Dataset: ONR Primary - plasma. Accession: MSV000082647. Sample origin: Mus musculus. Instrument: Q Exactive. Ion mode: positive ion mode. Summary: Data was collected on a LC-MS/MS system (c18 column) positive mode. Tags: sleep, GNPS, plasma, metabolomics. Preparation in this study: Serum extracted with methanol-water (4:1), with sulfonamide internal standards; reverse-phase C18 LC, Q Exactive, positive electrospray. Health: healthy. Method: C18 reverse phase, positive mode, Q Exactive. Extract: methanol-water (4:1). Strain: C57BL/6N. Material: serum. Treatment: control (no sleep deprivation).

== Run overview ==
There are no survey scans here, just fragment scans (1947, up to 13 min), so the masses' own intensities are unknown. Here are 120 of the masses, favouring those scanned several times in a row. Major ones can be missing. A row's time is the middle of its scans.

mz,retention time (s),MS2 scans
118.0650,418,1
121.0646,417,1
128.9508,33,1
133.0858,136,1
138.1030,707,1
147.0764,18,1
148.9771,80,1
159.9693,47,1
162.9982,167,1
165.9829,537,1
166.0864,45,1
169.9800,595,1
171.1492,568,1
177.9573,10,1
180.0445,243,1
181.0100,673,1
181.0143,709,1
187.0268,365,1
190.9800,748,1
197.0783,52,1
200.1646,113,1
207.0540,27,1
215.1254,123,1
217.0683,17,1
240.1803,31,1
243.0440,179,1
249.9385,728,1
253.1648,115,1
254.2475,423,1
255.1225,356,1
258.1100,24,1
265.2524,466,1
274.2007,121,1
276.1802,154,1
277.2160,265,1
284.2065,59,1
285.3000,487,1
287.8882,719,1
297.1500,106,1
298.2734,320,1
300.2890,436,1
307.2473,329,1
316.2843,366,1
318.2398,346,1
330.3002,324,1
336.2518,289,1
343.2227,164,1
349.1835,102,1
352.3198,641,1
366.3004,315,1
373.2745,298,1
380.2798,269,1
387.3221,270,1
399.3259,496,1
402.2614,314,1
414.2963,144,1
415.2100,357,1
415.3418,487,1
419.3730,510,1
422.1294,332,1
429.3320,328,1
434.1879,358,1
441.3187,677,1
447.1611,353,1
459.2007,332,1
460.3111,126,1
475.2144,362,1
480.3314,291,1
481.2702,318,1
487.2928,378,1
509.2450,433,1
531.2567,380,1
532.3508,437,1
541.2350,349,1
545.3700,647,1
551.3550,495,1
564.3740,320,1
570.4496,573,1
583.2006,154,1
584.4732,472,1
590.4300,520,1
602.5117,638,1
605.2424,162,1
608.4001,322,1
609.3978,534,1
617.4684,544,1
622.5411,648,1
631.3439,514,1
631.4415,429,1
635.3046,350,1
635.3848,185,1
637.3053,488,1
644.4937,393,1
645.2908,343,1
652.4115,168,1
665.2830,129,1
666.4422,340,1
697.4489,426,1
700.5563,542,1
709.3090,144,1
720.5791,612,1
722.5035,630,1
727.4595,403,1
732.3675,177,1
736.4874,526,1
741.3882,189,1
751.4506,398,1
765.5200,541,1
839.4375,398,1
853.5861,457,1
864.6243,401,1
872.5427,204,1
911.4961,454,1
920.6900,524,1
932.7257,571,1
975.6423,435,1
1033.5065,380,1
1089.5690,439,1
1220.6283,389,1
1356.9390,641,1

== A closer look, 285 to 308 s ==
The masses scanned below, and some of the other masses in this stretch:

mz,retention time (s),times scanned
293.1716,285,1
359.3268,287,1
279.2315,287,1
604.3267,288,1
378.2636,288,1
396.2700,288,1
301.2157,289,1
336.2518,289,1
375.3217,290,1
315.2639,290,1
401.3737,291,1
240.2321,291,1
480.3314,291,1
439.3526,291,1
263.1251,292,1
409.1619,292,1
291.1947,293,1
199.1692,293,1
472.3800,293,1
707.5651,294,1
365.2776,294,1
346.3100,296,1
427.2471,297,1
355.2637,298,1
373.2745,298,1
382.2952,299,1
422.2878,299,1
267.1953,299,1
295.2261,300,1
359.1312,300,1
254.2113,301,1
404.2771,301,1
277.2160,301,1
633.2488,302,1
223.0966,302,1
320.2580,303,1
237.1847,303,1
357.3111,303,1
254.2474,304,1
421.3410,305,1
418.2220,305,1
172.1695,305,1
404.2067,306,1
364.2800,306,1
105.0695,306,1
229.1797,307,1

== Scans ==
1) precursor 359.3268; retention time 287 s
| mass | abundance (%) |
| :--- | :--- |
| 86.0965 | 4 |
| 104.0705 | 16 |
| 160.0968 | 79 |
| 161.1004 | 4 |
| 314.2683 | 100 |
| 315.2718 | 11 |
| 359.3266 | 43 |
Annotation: Neutral losses: C2H7N to 314.2683. Candidate ion formulas, none certain: C20H43N2O3+, score 0.86. Top candidate: [M+H]+ of C20H42N2O3. Assuming C20H43N2O3+: fragments: 314.2683 C18H36NO3+, 160.0968 C7H14NO3+, 104.0705 C4H10NO2+, 86.0965 C5H12N+.

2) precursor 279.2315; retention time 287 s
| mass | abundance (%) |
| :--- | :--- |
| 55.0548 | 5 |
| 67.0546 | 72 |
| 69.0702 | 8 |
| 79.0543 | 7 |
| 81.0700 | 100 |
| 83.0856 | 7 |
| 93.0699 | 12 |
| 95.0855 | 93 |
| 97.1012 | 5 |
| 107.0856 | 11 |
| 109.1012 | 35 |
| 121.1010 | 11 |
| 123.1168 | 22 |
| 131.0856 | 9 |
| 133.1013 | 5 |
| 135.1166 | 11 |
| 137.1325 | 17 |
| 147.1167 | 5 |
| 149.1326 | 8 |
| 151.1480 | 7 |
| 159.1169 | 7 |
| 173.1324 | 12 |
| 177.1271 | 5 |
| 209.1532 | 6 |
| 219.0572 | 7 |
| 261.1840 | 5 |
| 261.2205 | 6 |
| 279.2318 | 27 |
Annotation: The ion is C18H31O2+. (p = 1.00). Likely class: Fatty Acyls.
Fragment ions: 55.0548 = C4H7+; 67.0546 = C5H7+; 69.0702 = C5H9+; 79.0543 = C6H7+; 81.0700 = C6H9+; 83.0856 = C6H11+; 93.0699 = C7H9+; 95.0855 = C7H11+; 97.1012 = C7H13+; 107.0856 = C8H11+; 109.1012 = C8H13+; 121.1010 = C9H13+; 123.1168 = C9H15+; 131.0856 = C10H11+; 135.1166 = C10H15+; 137.1325 = C10H17+; 147.1167 = C11H15+; 149.1326 = C11H17+; 151.1480 = C11H19+; 177.1271 = C12H17O+; 209.1532 = C13H21O2+ loss of C5H10; 261.2205 = C18H29O+ loss of H2O; 279.2318 = C18H31O2+ (precursor)

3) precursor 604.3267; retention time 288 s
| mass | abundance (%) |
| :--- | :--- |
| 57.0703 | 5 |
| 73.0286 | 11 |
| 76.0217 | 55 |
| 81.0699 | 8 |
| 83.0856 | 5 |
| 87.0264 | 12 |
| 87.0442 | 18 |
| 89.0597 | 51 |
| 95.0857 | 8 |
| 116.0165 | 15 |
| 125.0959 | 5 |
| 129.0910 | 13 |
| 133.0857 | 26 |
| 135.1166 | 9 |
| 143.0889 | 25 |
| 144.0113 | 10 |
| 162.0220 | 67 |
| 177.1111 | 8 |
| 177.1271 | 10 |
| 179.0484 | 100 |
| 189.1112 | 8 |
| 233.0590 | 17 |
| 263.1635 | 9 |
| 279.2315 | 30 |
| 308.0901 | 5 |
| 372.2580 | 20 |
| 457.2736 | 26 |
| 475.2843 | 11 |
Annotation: Neutral losses: C5H7NO3 to 475.2843. Small ions: 135.1166 C10H15+, 129.0910 C7H13O2+, 95.0857 C7H11+, 89.0597 C4H9O2+, 87.0442 C4H7O2+, 81.0699 C6H9+, 73.0286 C3H5O2+. Commonly read as 89.0597 (polyethylene glycol unit), though other structures fit.

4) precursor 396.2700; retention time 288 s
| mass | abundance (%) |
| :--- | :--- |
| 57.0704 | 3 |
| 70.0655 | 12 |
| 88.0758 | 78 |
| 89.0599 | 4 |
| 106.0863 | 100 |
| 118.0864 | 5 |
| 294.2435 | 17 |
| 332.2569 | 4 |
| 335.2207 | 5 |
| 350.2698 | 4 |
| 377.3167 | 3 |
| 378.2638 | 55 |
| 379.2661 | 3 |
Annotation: Small ions: 118.0864 C5H12NO2+, 106.0863 C4H12NO2+, 88.0758 C4H10NO+, 70.0655 C4H8N+.

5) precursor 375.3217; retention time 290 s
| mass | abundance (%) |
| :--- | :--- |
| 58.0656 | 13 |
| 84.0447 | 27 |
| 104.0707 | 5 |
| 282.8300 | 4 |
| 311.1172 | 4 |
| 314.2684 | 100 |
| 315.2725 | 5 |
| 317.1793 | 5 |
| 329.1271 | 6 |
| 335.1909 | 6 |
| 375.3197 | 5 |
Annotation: Candidate ion formulas, none certain: C20H43N2O4+, score 0.58. Assuming C20H43N2O4+: assigned ions: 314.2684 C18H36NO3+, 104.0707 C4H10NO2+, 84.0447 C4H6NO+, 58.0656 C3H8N+.

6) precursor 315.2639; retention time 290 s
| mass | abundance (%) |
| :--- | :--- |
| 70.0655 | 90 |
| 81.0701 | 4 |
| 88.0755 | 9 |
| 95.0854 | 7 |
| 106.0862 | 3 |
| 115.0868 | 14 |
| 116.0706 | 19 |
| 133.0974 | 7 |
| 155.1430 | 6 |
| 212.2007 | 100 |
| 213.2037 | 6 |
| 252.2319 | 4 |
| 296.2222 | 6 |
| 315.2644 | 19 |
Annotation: Likely formula C17H34N2O3 ([M+H]+, ion C17H35N2O3+). (p = 0.73). Likely class: Carboxylic acids and derivatives.
Possible structures for C17H34N2O3 [M+H]+ (probability): Ornithine-C12:0, CCCCCCCCCCCC(=O)NC(CCCN)C(=O)O 0.22; 2-amino-5-(dodecanoylamino)pentanoic acid, CCCCCCCCCCCC(=O)NCCCC(N)C(=O)O 0.18; not listed 0.60
Fragment ions: 70.0655 = C4H8N+; 88.0755 = C4H10NO+; 95.0854 = C7H11+; 115.0868 = C5H11N2O+; 116.0706 = C5H10NO2+; 155.1430 = C10H19O+; 212.2007 = C13H26NO+; 315.2644 = C17H35N2O3+ (precursor)

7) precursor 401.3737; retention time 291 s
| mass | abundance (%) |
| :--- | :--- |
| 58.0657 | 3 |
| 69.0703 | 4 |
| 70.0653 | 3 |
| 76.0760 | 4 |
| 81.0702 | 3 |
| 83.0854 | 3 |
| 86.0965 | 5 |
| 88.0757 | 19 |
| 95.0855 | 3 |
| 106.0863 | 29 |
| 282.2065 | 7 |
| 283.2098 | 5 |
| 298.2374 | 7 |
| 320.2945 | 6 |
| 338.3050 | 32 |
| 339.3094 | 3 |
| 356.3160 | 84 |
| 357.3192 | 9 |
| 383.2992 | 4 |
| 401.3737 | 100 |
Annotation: Tentative composition C23H49N2O3+. (p = 0.77).
Fragment ions: 69.0703 = C5H9+; 76.0760 = C3H10NO+; 86.0965 = C5H12N+; 88.0757 = C4H10NO+; 106.0863 = C4H12NO2+; 320.2945 = C21H38NO+; 338.3050 = C21H40NO2+; 356.3160 = C21H42NO3+ loss of C2H7N; 401.3737 = C23H49N2O3+ (precursor)

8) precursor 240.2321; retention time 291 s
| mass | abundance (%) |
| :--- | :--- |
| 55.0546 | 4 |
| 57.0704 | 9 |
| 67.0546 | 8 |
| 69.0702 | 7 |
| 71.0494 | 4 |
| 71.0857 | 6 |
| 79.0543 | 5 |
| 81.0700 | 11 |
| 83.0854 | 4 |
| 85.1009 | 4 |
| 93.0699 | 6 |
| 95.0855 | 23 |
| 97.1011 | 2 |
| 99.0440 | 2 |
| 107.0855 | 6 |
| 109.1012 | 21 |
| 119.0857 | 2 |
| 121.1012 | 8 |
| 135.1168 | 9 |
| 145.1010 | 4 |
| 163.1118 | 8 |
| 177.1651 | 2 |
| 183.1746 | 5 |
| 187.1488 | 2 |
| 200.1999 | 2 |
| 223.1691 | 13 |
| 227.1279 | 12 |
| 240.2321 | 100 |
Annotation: The ion is C15H30NO+. (p = 0.99).
Fragment ions: 55.0546 = C4H7+; 57.0704 = C4H9+; 67.0546 = C5H7+; 69.0702 = C5H9+; 71.0494 = C4H7O+; 71.0857 = C5H11+; 79.0543 = C6H7+; 81.0700 = C6H9+; 83.0854 = C6H11+; 85.1009 = C6H13+; 93.0699 = C7H9+; 95.0855 = C7H11+; 97.1011 = C7H13+; 107.0855 = C8H11+; 109.1012 = C8H13+; 119.0857 = C9H11+; 121.1012 = C9H13+; 183.1746 = C12H23O+ loss of C3H7N; 240.2321 = C15H30NO+ (precursor)

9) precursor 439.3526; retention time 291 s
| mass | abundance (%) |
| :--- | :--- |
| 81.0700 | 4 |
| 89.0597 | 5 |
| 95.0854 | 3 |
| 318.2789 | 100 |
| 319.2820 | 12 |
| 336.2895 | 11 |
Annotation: Candidate ion formulas, none certain: C25H47N2O4+, score 0.84. Top candidate: [M+H]+ of C25H46N2O4. Assuming C25H47N2O4+: fragments: 336.2895 C21H38NO2+, 318.2789 C21H36NO+, 81.0700 C6H9+.

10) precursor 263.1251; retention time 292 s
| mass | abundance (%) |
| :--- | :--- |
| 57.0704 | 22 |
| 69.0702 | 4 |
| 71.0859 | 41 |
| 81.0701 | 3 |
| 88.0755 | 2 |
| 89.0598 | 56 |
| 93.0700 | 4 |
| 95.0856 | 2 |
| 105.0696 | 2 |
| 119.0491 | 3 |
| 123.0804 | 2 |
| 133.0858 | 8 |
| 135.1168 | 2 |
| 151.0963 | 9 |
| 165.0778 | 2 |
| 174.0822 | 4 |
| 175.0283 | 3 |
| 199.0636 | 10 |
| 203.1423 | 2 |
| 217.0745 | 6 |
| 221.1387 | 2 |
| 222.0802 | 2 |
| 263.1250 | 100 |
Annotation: The ion is C13H20NaO4+. Another ion of the same compound would help confirm this. (p = 0.96).
Fragment ions: 57.0704 = C4H9+; 69.0702 = C5H9+; 71.0859 = C5H11+; 81.0701 = C6H9+; 89.0598 = C4H9O2+; 93.0700 = C7H9+; 95.0856 = C7H11+; 119.0491 = C8H7O+; 151.0963 = C6H15O4+; 263.1250 = C13H20NaO4+ (precursor)

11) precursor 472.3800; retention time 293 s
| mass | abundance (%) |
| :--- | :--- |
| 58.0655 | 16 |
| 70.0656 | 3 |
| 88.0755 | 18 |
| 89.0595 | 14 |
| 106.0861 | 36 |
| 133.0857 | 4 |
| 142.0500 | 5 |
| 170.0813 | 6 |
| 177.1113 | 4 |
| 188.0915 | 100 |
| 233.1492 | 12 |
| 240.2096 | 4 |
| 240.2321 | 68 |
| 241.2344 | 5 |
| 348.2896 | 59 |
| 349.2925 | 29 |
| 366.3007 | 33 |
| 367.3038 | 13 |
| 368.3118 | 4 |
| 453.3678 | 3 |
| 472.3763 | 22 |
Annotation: Small ions: 170.0813 C8H12NO3+, 142.0500 C6H8NO3+, 106.0861 C4H12NO2+, 89.0595 C4H9O2+, 88.0755 C4H10NO+, 58.0655 C3H8N+.

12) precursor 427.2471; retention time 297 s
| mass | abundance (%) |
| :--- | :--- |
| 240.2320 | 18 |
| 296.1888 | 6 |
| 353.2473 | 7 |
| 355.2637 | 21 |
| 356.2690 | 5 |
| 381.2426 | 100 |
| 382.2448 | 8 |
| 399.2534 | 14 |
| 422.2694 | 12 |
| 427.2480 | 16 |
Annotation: Neutral losses: CO to 399.2534, CH2O2 to 381.2426.

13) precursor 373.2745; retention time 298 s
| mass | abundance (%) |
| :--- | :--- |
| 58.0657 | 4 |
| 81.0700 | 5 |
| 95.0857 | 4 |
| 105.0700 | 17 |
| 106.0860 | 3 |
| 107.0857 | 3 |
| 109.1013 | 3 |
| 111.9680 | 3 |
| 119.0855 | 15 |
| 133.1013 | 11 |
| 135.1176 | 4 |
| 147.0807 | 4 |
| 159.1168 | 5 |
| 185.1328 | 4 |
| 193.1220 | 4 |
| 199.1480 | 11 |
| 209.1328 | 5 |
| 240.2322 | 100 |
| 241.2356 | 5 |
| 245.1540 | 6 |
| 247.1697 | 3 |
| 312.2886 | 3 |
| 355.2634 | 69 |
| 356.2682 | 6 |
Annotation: Tentative composition C24H37O3+. (p = 0.81).
Fragment ions: 81.0700 = C6H9+; 105.0700 = C8H9+; 119.0855 = C9H11+; 159.1168 = C12H15+; 199.1480 = C15H19+; 245.1540 = C16H21O2+; 355.2634 = C24H35O2+ loss of H2O

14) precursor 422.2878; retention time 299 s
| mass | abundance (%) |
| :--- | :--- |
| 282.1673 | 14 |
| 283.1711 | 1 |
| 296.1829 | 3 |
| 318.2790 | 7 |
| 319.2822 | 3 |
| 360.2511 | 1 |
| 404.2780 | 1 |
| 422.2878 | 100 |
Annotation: Tentative composition C22H41NNaO5+. (p = 0.89).
Possible structures for C22H41NO5 [M+Na]+ (probability): diethyl 2-[(3-cyclohexyl-3-hydroxypropyl)amino]nonanedioate, CCOC(=O)CCCCCCC(NCCC(O)C1CCCCC1)C(=O)OCC 0.14; not listed 0.86
Fragment ions: 282.1673 = C13H25NNaO4+; 296.1829 = C14H27NNaO4+; 318.2790 = C21H36NO+; 360.2511 = C20H35NNaO3+ loss of C2H6O2; 404.2780 = C22H39NNaO4+ loss of H2O; 422.2878 = C22H41NNaO5+ (precursor)

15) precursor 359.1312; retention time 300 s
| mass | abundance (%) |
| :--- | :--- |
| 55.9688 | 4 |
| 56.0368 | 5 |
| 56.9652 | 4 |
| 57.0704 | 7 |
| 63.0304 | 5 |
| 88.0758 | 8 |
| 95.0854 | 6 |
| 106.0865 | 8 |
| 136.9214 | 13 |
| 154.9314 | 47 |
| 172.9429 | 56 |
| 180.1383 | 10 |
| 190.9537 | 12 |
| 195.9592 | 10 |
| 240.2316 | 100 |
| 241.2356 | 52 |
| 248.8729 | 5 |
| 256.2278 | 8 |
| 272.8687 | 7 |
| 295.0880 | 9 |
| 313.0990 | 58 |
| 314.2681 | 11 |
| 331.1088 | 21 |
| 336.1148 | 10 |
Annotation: Small ions: 106.0865 C4H12NO2+, 95.0854 C7H11+, 88.0758 C4H10NO+, 57.0704 C4H9+.

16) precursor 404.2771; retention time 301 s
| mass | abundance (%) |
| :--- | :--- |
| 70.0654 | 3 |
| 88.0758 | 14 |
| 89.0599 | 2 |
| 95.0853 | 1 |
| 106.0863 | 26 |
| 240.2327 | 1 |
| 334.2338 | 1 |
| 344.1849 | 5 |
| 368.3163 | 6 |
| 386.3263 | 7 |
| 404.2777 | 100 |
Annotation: Tentative composition C22H39NNaO4+. Another ion of the same compound would help confirm this. (p = 0.85).
Fragment ions: 70.0654 = C4H8N+; 88.0758 = C4H10NO+; 106.0863 = C4H12NO2+; 240.2327 = C15H30NO+; 404.2777 = C22H39NNaO4+ (precursor)

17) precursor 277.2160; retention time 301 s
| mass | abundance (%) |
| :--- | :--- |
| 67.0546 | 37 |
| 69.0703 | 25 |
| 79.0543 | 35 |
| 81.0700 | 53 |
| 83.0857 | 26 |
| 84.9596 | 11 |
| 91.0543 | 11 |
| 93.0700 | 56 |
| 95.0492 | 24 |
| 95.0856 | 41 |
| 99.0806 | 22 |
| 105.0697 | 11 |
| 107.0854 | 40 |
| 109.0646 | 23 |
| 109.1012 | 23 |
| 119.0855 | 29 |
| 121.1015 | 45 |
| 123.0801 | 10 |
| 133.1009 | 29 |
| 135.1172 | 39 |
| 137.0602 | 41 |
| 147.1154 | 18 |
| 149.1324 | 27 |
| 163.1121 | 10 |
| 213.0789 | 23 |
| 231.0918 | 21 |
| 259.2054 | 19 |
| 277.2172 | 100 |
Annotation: Level 4: C18H29O2+.
Fragment ions: 67.0546 = C5H7+; 69.0703 = C5H9+; 79.0543 = C6H7+; 81.0700 = C6H9+; 83.0857 = C6H11+; 91.0543 = C7H7+; 93.0700 = C7H9+; 95.0492 = C6H7O+; 95.0856 = C7H11+; 99.0806 = C6H11O+; 105.0697 = C8H9+; 107.0854 = C8H11+; 109.0646 = C7H9O+; 109.1012 = C8H13+; 119.0855 = C9H11+; 121.1015 = C9H13+; 123.0801 = C8H11O+; 135.1172 = C10H15+; 137.0602 = C8H9O2+; 149.1324 = C11H17+; 163.1121 = C11H15O+; 259.2054 = C18H27O+ loss of H2O; 277.2172 = C18H29O2+ (precursor)

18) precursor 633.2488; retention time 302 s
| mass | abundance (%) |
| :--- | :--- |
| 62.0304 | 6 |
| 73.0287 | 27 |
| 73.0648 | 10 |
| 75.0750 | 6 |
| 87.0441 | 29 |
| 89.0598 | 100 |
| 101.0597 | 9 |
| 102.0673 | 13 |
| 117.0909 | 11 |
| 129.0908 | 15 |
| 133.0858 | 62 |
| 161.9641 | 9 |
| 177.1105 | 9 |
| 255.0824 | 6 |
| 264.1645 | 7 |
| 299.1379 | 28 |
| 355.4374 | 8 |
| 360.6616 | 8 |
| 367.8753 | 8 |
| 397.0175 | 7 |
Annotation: Small ions: 129.0908 C7H13O2+, 117.0909 C6H13O2+, 101.0597 C5H9O2+, 89.0598 C4H9O2+, 87.0441 C4H7O2+, 73.0648 C4H9O+, 73.0287 C3H5O2+. Commonly read as 89.0598 (polyethylene glycol unit), though other structures fit.

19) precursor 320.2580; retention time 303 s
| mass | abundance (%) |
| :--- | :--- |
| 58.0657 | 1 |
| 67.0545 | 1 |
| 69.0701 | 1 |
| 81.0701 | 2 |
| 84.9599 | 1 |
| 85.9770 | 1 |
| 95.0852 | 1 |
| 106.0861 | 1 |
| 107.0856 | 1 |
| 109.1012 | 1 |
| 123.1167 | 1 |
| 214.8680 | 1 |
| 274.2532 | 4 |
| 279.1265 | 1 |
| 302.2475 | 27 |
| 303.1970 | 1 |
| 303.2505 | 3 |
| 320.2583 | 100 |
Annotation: Likely formula C20H33NO2 ([M+H]+, ion C20H34NO2+). (p = 0.95).
Fragment ions: 69.0701 = C5H9+; 81.0701 = C6H9+; 95.0852 = C7H11+; 106.0861 = C4H12NO2+; 109.1012 = C8H13+; 123.1167 = C9H15+; 274.2532 = C19H32N+ loss of CH2O2; 302.2475 = C20H32NO+ loss of H2O; 320.2583 = C20H34NO2+ (precursor)

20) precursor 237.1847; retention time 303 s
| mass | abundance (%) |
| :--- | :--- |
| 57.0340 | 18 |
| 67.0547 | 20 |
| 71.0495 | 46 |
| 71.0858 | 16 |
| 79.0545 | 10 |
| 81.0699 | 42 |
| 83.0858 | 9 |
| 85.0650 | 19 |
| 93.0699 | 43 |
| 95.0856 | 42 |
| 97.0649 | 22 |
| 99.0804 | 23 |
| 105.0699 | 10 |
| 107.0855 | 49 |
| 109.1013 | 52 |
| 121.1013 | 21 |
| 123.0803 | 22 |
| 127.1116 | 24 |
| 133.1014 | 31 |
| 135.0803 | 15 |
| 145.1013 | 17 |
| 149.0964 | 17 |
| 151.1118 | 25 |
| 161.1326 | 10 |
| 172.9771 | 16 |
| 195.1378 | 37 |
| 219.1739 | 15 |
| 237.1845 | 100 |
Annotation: Likely formula C15H24O2 ([M+H]+, ion C15H25O2+). (p = 0.89).
Fragment ions: 57.0340 = C3H5O+; 67.0547 = C5H7+; 71.0495 = C4H7O+; 71.0858 = C5H11+; 79.0545 = C6H7+; 81.0699 = C6H9+; 83.0858 = C6H11+; 85.0650 = C5H9O+; 93.0699 = C7H9+; 95.0856 = C7H11+; 97.0649 = C6H9O+; 99.0804 = C6H11O+; 105.0699 = C8H9+; 107.0855 = C8H11+; 109.1013 = C8H13+; 121.1013 = C9H13+; 123.0803 = C8H11O+; 127.1116 = C8H15O+; 135.0803 = C9H11O+; 149.0964 = C10H13O+ loss of C5H12O; 151.1118 = C10H15O+ loss of C5H10O; 161.1326 = C12H17+ loss of C3H8O2; 195.1378 = C12H19O2+ loss of C3H6; 219.1739 = C15H23O+ loss of H2O; 237.1845 = C15H25O2+ (precursor)

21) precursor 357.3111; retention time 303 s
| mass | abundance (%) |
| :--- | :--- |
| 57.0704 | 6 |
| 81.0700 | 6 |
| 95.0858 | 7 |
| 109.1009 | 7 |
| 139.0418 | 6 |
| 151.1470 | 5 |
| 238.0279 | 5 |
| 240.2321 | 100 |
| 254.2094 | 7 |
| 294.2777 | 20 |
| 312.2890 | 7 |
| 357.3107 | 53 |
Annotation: The ion is C20H41N2O3+. (p = 1.00).
Possible structures (probability): CCCCCCCCCCCC(=O)NCCC[N+](C)(C)CC(=O)OC as [M]+ 0.13; CCCCCCCCCCCC(=O)NCCC[N+](C)(C)CCC(=O)[O-] as [M+H]+ (in silico) 0.03; not listed 0.84
Fragment ions: 57.0704 = C4H9+; 81.0700 = C6H9+; 95.0858 = C7H11+; 109.1009 = C8H13+; 240.2321 = C15H30NO+; 312.2890 = C19H38NO2+ loss of CH3NO; 357.3107 = C20H41N2O3+ (precursor)

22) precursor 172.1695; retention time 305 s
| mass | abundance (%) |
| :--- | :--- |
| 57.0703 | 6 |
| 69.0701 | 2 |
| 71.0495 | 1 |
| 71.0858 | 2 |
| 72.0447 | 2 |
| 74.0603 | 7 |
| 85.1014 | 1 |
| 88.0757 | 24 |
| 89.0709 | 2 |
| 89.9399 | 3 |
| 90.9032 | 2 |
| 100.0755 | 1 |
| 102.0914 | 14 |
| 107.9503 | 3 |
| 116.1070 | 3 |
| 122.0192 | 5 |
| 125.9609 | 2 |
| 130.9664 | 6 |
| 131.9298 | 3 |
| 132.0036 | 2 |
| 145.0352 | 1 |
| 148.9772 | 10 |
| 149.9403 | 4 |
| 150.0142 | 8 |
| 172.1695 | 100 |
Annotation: Likely formula C10H21NO ([M+H]+, ion C10H22NO+). (p = 0.99).
Possible structures for C10H21NO [M+H]+ (probability): Decanamide, CCCCCCCCCC(N)=O 0.48; not listed 0.52
Fragment ions: 57.0703 = C4H9+; 69.0701 = C5H9+; 71.0858 = C5H11+; 72.0447 = C3H6NO+; 74.0603 = C3H8NO+ loss of C7H14; 85.1014 = C6H13+ loss of C4H9NO; 88.0757 = C4H10NO+ loss of C6H12; 100.0755 = C5H10NO+ loss of C5H12; 102.0914 = C5H12NO+ loss of C5H10; 116.1070 = C6H14NO+ loss of C4H8; 172.1695 = C10H22NO+ (precursor)

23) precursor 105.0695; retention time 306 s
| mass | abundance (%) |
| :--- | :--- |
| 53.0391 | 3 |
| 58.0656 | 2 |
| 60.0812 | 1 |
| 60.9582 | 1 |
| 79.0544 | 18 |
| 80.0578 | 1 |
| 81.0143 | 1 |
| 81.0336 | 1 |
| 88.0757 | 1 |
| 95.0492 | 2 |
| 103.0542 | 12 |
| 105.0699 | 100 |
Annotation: The ion is C8H9+. (p = 1.00).
Fragment ions: 53.0391 = C4H5+ loss of C4H4; 79.0544 = C6H7+ loss of C2H2; 105.0699 = C8H9+ (precursor)

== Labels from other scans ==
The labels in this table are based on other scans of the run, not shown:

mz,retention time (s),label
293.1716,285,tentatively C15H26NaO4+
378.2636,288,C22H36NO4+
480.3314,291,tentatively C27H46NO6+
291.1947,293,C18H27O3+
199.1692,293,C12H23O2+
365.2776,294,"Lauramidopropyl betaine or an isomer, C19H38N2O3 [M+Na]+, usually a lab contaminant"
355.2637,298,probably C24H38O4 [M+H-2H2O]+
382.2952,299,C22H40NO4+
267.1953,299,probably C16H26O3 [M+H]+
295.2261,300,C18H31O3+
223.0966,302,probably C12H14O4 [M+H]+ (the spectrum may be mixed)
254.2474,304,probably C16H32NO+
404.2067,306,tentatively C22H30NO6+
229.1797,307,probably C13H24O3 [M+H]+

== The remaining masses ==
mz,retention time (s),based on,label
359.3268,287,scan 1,unlabelled
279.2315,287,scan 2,C18H31O2+
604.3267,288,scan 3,unlabelled
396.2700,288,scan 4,unlabelled
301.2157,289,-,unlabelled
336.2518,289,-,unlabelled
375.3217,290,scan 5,unlabelled
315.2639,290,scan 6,probably C17H34N2O3 [M+H]+
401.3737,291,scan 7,tentatively C23H49N2O3+
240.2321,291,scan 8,C15H30NO+
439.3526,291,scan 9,unlabelled
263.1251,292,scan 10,probably C13H20NaO4+
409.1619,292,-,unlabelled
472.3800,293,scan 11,unlabelled
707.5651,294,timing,"probably [2M+Na]+ of the molecule that gives 365.2776 (Lauramidopropyl betaine or an isomer), usually a lab contaminant"
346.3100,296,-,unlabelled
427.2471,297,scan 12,unlabelled
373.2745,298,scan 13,tentatively C24H37O3+
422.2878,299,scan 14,tentatively C22H41NNaO5+
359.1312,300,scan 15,unlabelled
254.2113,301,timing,probably [M+NH4]+ of the molecule that gives 237.1847 (C15H24O2)
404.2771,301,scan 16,tentatively C22H39NNaO4+
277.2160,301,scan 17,C18H29O2+
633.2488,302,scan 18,unlabelled
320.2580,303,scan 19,probably C20H33NO2 [M+H]+
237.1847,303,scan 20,probably C15H24O2 [M+H]+
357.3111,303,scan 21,C20H41N2O3+
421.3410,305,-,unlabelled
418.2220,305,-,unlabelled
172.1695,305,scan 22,probably C10H21NO [M+H]+
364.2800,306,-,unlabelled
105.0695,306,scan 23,C8H9+

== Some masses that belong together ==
- At 294 s, 2 masses probably come from one molecule, Lauramidopropyl betaine or an isomer (C19H38N2O3), usually a lab contaminant: 365.2776 [M+Na]+ and 707.5651 [2M+Na]+.
- At 303 s, 2 masses probably come from one molecule, C15H24O2: 237.1847 [M+H]+ and 254.2113 [M+NH4]+.